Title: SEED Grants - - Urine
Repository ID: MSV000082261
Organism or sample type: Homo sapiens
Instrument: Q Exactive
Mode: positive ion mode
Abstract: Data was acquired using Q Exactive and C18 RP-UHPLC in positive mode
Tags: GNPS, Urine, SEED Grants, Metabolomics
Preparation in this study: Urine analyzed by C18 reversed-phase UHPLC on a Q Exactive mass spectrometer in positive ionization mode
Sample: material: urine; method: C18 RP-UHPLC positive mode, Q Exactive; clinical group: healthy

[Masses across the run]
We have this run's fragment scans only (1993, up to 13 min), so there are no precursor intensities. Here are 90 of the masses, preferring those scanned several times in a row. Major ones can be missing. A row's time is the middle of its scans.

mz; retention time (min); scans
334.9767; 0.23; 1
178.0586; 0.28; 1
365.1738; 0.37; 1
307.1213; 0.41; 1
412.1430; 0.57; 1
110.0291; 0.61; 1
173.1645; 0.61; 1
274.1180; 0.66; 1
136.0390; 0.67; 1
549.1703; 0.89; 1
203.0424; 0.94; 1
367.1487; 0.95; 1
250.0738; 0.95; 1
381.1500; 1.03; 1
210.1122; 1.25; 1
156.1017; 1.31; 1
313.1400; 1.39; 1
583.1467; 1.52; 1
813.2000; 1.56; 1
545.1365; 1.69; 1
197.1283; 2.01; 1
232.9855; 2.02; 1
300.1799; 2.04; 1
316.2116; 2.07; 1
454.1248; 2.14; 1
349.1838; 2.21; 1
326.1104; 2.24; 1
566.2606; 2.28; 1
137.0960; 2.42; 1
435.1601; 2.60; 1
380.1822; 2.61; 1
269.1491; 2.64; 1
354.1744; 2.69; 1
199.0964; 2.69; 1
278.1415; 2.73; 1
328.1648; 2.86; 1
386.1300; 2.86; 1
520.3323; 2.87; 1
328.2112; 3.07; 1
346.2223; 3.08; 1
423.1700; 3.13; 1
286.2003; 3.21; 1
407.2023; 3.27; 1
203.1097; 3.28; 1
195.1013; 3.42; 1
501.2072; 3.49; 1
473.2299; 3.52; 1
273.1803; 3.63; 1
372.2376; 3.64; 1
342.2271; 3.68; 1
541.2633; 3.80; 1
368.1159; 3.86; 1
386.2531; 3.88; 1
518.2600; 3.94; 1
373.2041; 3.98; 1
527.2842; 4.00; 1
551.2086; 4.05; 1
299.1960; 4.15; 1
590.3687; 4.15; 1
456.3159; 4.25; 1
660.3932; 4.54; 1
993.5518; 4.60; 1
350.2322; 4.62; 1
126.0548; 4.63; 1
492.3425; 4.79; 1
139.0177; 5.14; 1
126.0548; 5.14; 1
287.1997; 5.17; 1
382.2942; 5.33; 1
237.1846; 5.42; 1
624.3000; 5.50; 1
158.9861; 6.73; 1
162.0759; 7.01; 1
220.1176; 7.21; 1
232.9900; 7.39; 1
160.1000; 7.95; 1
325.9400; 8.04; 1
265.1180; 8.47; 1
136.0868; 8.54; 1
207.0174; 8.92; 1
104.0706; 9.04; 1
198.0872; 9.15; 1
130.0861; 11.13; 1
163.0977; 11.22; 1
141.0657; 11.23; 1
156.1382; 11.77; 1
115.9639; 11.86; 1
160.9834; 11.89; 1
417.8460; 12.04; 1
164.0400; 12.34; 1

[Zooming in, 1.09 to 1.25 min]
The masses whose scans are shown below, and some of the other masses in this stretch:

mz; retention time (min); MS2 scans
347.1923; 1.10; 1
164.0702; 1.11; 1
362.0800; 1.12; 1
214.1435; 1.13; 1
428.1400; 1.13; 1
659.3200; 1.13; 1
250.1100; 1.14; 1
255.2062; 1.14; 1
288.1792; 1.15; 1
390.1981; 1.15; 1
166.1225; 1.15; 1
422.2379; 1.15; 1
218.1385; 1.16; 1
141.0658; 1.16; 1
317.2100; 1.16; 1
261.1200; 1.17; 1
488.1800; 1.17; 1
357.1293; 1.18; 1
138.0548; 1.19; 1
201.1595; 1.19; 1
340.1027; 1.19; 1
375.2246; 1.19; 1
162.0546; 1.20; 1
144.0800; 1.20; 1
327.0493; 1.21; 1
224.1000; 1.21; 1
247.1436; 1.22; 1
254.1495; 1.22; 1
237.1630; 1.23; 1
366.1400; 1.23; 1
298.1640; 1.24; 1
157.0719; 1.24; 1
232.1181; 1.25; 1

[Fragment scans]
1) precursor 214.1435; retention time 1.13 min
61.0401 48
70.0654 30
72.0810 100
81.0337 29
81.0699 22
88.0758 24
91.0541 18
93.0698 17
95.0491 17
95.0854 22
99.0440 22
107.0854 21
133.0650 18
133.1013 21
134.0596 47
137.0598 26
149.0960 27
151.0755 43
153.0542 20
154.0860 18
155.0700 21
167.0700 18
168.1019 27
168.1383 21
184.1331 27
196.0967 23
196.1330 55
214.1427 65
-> Composition C11H20NO3+; not identified further. Confidence 0.95.
Assigned peaks:
  m/z 214.1427 precursor
  m/z 196.1330 C11H18NO2+ loss of H2O
  m/z 184.1331 C10H18NO2+ loss of CH2O
  m/z 168.1383 C10H18NO+ loss of CH2O2
  m/z 168.1019 C9H14NO2+ loss of C2H6O
  m/z 155.0700 C8H11O3+ loss of C3H9N
  m/z 154.0860 C8H12NO2+ loss of C3H8O
  m/z 151.0755 C9H11O2+
  m/z 149.0960 C10H13O+
  m/z 137.0598 C8H9O2+
  m/z 134.0596 C8H8NO+
  m/z 133.1013 C10H13+
  m/z 133.0650 C9H9O+
  m/z 107.0854 C8H11+
  m/z 99.0440 C5H7O2+
  m/z 95.0854 C7H11+
  m/z 95.0491 C6H7O+
  m/z 93.0698 C7H9+
  m/z 91.0541 C7H7+
  m/z 88.0758 C4H10NO+
  m/z 81.0699 C6H9+
  m/z 81.0337 C5H5O+
  m/z 72.0810 C4H10N+
  m/z 70.0654 C4H8N+

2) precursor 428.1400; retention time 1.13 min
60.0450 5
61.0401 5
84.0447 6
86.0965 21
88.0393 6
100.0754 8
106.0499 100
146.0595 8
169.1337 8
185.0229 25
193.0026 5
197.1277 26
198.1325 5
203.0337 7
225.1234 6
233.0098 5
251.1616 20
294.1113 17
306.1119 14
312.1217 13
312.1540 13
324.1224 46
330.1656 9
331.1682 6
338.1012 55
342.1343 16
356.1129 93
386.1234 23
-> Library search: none. No confident formula. Small ions: 169.1337 C9H17N2O+, 106.0499 C3H8NO3+, 100.0754 C5H10NO+, 88.0393 C3H6NO2+, 86.0965 C5H12N+, 84.0447 C4H6NO+, 60.0450 C2H6NO+.

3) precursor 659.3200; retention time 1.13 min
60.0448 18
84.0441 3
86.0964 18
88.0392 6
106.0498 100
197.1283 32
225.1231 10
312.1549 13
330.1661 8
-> Ion formula probably C28H47N6O12+. Confidence 0.89.
Assigned peaks:
  m/z 330.1661 C14H24N3O6+
  m/z 312.1549 C14H22N3O5+
  m/z 225.1231 C11H17N2O3+
  m/z 197.1283 C10H17N2O2+
  m/z 106.0498 C3H8NO3+
  m/z 88.0392 C3H6NO2+
  m/z 86.0964 C5H12N+
  m/z 60.0448 C2H6NO+
Ranked candidates for C14H23N3O6 [2M+H]+:
  CC(C)CC(NC(=O)C1CCC(=O)N1)C(=O)NC(CO)C(=O)O (in silico): 20%
  other: 80%

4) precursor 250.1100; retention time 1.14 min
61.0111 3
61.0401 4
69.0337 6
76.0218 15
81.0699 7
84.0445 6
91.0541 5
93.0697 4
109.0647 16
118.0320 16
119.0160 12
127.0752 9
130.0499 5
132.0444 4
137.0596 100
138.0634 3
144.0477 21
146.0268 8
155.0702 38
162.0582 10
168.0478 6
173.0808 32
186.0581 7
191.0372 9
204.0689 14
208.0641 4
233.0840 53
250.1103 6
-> Ion formula probably C10H20NO4S+. Confidence 0.81.
Assigned peaks:
  m/z 250.1103 precursor
  m/z 233.0840 C10H17O4S+ loss of NH3
  m/z 204.0689 C8H14NO3S+ loss of C2H6O
  m/z 191.0372 C7H11O4S+ loss of C3H9N
  m/z 186.0581 C8H12NO2S+
  m/z 173.0808 C8H13O4+ loss of C2H7NS
  m/z 168.0478 C8H10NOS+
  m/z 162.0582 C6H12NO2S+ loss of C4H8O2
  m/z 155.0702 C8H11O3+
  m/z 146.0268 C5H8NO2S+
  m/z 144.0477 C6H10NOS+
  m/z 137.0596 C8H9O2+
  m/z 130.0499 C5H8NO3+
  m/z 127.0752 C7H11O2+
  m/z 119.0160 C4H7O2S+
  m/z 118.0320 C4H8NOS+
  m/z 109.0647 C7H9O+
  m/z 91.0541 C7H7+
  m/z 84.0445 C4H6NO+
  m/z 81.0699 C6H9+
  m/z 76.0218 C2H6NS+
  m/z 69.0337 C4H5O+

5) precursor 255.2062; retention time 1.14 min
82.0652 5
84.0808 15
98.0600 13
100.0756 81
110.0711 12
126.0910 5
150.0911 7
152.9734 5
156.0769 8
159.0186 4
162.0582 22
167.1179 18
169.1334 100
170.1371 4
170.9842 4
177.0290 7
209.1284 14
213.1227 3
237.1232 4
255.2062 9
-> Ion formula probably C14H27N2O2+. Confidence 0.77.
Assigned peaks:
  m/z 255.2062 precursor
  m/z 169.1334 C9H17N2O+ loss of C5H10O
  m/z 167.1179 C9H15N2O+ loss of C5H12O
  m/z 126.0910 C7H12NO+
  m/z 100.0756 C5H10NO+
  m/z 98.0600 C5H8NO+
  m/z 84.0808 C5H10N+
  m/z 82.0652 C5H8N+

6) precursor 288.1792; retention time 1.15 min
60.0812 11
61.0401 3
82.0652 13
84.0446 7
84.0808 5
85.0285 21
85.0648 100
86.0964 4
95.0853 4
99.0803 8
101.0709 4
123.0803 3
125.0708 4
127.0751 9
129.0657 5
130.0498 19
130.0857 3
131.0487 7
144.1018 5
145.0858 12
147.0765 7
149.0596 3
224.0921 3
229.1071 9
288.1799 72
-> Likely formula C14H25NO5 ([M+H]+, ion C14H26NO5+). Confidence 0.88.
Assigned peaks:
  m/z 288.1799 precursor
  m/z 229.1071 C11H17O5+ loss of C3H9N
  m/z 145.0858 C7H13O3+
  m/z 144.1018 C7H14NO2+
  m/z 131.0487 C9H7O+
  m/z 130.0498 C5H8NO3+
  m/z 127.0751 C7H11O2+
  m/z 99.0803 C6H11O+
  m/z 95.0853 C7H11+
  m/z 86.0964 C5H12N+
  m/z 85.0648 C5H9O+
  m/z 85.0285 C4H5O2+
  m/z 84.0808 C5H10N+
  m/z 84.0446 C4H6NO+
  m/z 82.0652 C5H8N+
  m/z 60.0812 C3H10N+
Ranked candidates for C14H25NO5 [M+H]+:
  C[N+](C)(C)CC(CC(=O)[O-])OC(=O)CC1CCCCO1 (in silico): 9%
  other: 91%

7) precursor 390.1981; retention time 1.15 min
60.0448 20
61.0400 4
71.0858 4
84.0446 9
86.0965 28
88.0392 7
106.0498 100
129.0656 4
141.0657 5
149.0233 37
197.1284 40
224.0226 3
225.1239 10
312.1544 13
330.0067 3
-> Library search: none. No confident formula. Small ions: 106.0498 C3H8NO3+, 88.0392 C3H6NO2+, 86.0965 C5H12N+, 84.0446 C4H6NO+, 60.0448 C2H6NO+.

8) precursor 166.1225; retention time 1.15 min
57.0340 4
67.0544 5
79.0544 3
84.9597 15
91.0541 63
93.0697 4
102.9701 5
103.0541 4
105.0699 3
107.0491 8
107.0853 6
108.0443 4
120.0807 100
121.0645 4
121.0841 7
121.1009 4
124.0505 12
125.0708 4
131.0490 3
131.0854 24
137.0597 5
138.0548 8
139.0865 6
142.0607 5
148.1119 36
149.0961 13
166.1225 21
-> Composition C10H16NO+; not identified further. Confidence 1.00.
Assigned peaks:
  m/z 166.1225 precursor
  m/z 149.0961 C10H13O+ loss of NH3
  m/z 148.1119 C10H14N+ loss of H2O
  m/z 131.0854 C10H11+ loss of H2O + NH3
  m/z 121.0645 C8H9O+ loss of C2H7N
  m/z 120.0807 C8H10N+ loss of C2H6O
  m/z 108.0443 C6H6NO+ loss of C4H10
  m/z 107.0853 C8H11+ loss of C2H5NO
  m/z 107.0491 C7H7O+ loss of C3H9N
  m/z 91.0541 C7H7+ loss of C3H9NO
  m/z 67.0544 C5H7+ loss of C5H9NO
  m/z 57.0340 C3H5O+

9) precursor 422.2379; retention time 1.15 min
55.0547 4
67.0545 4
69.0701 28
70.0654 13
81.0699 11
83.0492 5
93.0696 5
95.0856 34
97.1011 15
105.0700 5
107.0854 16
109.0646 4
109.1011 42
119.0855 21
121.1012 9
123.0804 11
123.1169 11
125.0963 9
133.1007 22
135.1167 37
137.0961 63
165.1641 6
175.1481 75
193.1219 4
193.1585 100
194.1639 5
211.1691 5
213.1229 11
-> Likely formula C19H32O9 ([M+NH4]+, ion C19H36NO9+). Confidence 0.83.
Assigned peaks:
  m/z 211.1691 C13H23O2+
  m/z 193.1585 C13H21O+
  m/z 175.1481 C13H19+
  m/z 165.1641 C12H21+
  m/z 137.0961 C9H13O+
  m/z 135.1167 C10H15+
  m/z 133.1007 C10H13+
  m/z 125.0963 C8H13O+
  m/z 123.1169 C9H15+
  m/z 123.0804 C8H11O+
  m/z 121.1012 C9H13+
  m/z 119.0855 C9H11+
  m/z 109.1011 C8H13+
  m/z 107.0854 C8H11+
  m/z 105.0700 C8H9+
  m/z 97.1011 C7H13+
  m/z 95.0856 C7H11+
  m/z 93.0696 C7H9+
  m/z 83.0492 C5H7O+
  m/z 81.0699 C6H9+
  m/z 69.0701 C5H9+
  m/z 55.0547 C4H7+

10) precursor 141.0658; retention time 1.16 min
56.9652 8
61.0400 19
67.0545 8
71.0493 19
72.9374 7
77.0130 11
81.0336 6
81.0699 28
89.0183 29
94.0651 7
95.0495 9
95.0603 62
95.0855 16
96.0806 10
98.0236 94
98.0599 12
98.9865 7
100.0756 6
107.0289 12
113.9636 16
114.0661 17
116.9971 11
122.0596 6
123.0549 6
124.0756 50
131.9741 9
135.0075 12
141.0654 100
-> Likely formula C6H8N2O2 ([M+H]+, ion C6H9N2O2+). Confidence 0.89.
Assigned peaks:
  m/z 141.0654 precursor
  m/z 123.0549 C6H7N2O+ loss of H2O
  m/z 98.0599 C5H8NO+ loss of HNCO
  m/z 98.0236 C4H4NO2+ loss of C2H5N
  m/z 95.0603 C5H7N2+ loss of CH2O2
  m/z 81.0336 C5H5O+ loss of CH4N2O
  m/z 77.0130 C4HN2+
  m/z 71.0493 C4H7O+ loss of C2H2N2O
  m/z 67.0545 C5H7+ loss of CH2N2O2

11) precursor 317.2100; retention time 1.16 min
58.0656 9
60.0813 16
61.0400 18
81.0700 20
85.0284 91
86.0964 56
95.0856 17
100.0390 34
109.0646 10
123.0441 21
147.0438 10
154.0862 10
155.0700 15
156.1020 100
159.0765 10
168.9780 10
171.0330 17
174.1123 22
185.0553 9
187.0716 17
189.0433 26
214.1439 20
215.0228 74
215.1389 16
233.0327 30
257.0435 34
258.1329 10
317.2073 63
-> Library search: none. No confident formula. Small ions: 155.0700 C8H11O3+, 123.0441 C7H7O2+, 109.0646 C7H9O+, 100.0390 C4H6NO2+, 95.0856 C7H11+, 86.0964 C5H12N+, 85.0284 C4H5O2+, 81.0700 C6H9+, 60.0813 C3H10N+, 58.0656 C3H8N+.

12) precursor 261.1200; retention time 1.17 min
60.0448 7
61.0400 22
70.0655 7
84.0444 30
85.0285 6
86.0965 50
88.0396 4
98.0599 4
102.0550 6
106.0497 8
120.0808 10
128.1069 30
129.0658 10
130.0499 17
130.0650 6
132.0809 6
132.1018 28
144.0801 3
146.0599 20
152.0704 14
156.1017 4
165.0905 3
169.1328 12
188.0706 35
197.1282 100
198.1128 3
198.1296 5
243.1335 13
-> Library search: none. No confident formula. Small ions: 152.0704 C8H10NO2+, 132.1018 C6H14NO2+, 132.0809 C9H10N+, 130.0499 C5H8NO3+, 129.0658 C5H9N2O2+, 128.1069 C7H14NO+, 120.0808 C8H10N+, 106.0497 C3H8NO3+, 102.0550 C4H8NO2+, 86.0965 C5H12N+, 85.0285 C4H5O2+, 84.0444 C4H6NO+, 70.0655 C4H8N+, 60.0448 C2H6NO+.

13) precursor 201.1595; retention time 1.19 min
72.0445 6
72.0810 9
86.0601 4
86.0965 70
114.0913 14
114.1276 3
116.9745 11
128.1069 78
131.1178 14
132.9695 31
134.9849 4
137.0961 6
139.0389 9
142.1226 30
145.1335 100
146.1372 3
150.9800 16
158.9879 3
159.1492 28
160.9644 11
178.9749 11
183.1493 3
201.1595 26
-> Likely formula C10H20N2O2 ([M+H]+, ion C10H21N2O2+). Confidence 0.93.
Assigned peaks:
  m/z 201.1595 precursor
  m/z 159.1492 C8H19N2O+ loss of C2H2O
  m/z 145.1335 C7H17N2O+ loss of C3H4O
  m/z 142.1226 C8H16NO+ loss of C2H5NO
  m/z 137.0961 C9H13O+
  m/z 131.1178 C6H15N2O+ loss of C4H6O
  m/z 128.1069 C7H14NO+ loss of C3H7NO
  m/z 114.0913 C6H12NO+ loss of C4H9NO
  m/z 86.0965 C5H12N+
  m/z 86.0601 C4H8NO+
  m/z 72.0810 C4H10N+
  m/z 72.0445 C3H6NO+

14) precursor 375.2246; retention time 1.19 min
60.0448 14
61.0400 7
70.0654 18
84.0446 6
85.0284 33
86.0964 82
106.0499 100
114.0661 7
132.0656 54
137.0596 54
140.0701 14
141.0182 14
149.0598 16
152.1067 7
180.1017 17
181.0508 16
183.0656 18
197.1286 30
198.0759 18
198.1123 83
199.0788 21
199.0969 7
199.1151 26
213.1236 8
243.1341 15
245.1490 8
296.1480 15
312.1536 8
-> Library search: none. No confident formula. Small ions: 152.1067 C9H14NO+, 141.0182 C6H5O4+, 132.0656 C5H10NO3+, 114.0661 C4H8N3O+, 106.0499 C3H8NO3+, 86.0964 C5H12N+, 85.0284 C4H5O2+, 84.0446 C4H6NO+, 70.0654 C4H8N+, 60.0448 C2H6NO+.

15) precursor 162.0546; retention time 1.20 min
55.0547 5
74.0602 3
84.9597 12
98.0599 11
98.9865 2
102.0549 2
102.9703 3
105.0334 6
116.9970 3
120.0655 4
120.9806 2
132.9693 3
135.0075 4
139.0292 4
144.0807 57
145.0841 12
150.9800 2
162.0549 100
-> Composition C9H8NO2+; not identified further. A better scan would help confirm this.

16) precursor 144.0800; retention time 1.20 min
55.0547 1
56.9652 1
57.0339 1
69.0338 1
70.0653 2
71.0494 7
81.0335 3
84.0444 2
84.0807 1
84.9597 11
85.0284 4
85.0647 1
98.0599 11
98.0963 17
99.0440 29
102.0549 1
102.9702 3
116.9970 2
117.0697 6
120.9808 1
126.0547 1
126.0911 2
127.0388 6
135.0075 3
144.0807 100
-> Ion formula probably C10H10N+. The call may need more than this one scan.

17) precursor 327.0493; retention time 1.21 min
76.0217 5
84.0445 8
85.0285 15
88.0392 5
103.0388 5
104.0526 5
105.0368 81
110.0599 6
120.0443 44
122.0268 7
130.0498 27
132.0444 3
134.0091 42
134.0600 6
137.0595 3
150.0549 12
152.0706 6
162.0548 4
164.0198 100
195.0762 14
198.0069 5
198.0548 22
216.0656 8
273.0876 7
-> [M+H]+ of C10H18N2O4S3, probably CC(=O)NC(CSC(S)=NCCC[S+](C)[O-])C(=O)O. Confidence 0.74.
Assigned peaks:
  m/z 198.0069 C5H12NOS3+
  m/z 164.0198 C5H10NOS2+
  m/z 152.0706 C8H10NO2+
  m/z 150.0549 C8H8NO2+
  m/z 134.0600 C8H8NO+
  m/z 134.0091 C4H8NS2+
  m/z 130.0498 C5H8NO3+
  m/z 122.0268 C3H8NO2S+
  m/z 120.0443 C7H6NO+
  m/z 110.0599 C6H8NO+
  m/z 105.0368 C4H9OS+
  m/z 104.0526 C4H10NS+
  m/z 103.0388 C4H7O3+
  m/z 88.0392 C3H6NO2+
  m/z 85.0285 C4H5O2+
  m/z 84.0445 C4H6NO+
  m/z 76.0217 C2H6NS+
Ranked candidates for C10H18N2O4S3 [M+H]+:
  CC(=O)NC(CSC(S)=NCCC[S+](C)[O-])C(=O)O: 74%
  other: 26%

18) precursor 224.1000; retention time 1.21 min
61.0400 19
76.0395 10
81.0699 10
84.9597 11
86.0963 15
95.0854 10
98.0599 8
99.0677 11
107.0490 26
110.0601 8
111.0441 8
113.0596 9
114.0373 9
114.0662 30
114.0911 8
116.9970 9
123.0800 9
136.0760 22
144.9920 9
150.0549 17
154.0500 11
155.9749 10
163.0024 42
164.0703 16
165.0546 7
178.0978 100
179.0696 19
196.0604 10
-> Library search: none. No confident formula. Small ions: 114.0911 C6H12NO+, 114.0662 C4H8N3O+, 113.0596 C6H9O2+, 111.0441 C6H7O2+, 110.0601 C6H8NO+, 98.0599 C5H8NO+, 86.0963 C5H12N+, 76.0395 C2H6NO2+.

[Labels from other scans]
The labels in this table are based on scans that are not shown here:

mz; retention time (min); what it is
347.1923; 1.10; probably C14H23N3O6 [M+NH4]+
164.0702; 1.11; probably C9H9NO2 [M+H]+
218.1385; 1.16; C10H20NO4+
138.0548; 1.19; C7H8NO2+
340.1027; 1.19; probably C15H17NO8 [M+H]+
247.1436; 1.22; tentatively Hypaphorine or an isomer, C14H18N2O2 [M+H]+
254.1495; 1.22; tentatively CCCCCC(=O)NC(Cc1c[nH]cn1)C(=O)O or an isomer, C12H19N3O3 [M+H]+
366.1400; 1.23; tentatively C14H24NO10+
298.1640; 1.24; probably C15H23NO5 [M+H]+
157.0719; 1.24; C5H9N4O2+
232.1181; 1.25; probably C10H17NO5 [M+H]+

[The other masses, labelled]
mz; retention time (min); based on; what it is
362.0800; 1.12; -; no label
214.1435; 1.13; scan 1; C11H20NO3+
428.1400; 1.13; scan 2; no label
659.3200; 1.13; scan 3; tentatively C28H47N6O12+
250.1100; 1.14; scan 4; tentatively C10H20NO4S+
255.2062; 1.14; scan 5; tentatively C14H27N2O2+
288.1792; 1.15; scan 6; probably C14H25NO5 [M+H]+
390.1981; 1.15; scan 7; no label
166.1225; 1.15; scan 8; C10H16NO+
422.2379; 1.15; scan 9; probably C19H32O9 [M+NH4]+
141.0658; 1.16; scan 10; probably C6H8N2O2 [M+H]+
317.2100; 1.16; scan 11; no label
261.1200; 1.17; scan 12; no label
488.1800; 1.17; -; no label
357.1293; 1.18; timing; probably [M+NH4]+ of the molecule that gives 340.1027 (C15H17NO8)
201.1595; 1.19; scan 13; probably C10H20N2O2 [M+H]+
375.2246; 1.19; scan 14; no label
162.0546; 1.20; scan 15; probably C9H8NO2+
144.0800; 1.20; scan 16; tentatively C10H10N+
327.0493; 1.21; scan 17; likely CC(=O)NC(CSC(S)=NCCC[S+](C)[O-])C(=O)O, C10H18N2O4S3 [M+H]+
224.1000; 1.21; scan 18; no label
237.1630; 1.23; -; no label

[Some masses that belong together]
- At 1.19 min, 2 masses probably come from one molecule, C15H17NO8: 340.1027 [M+H]+ and 357.1293 [M+NH4]+.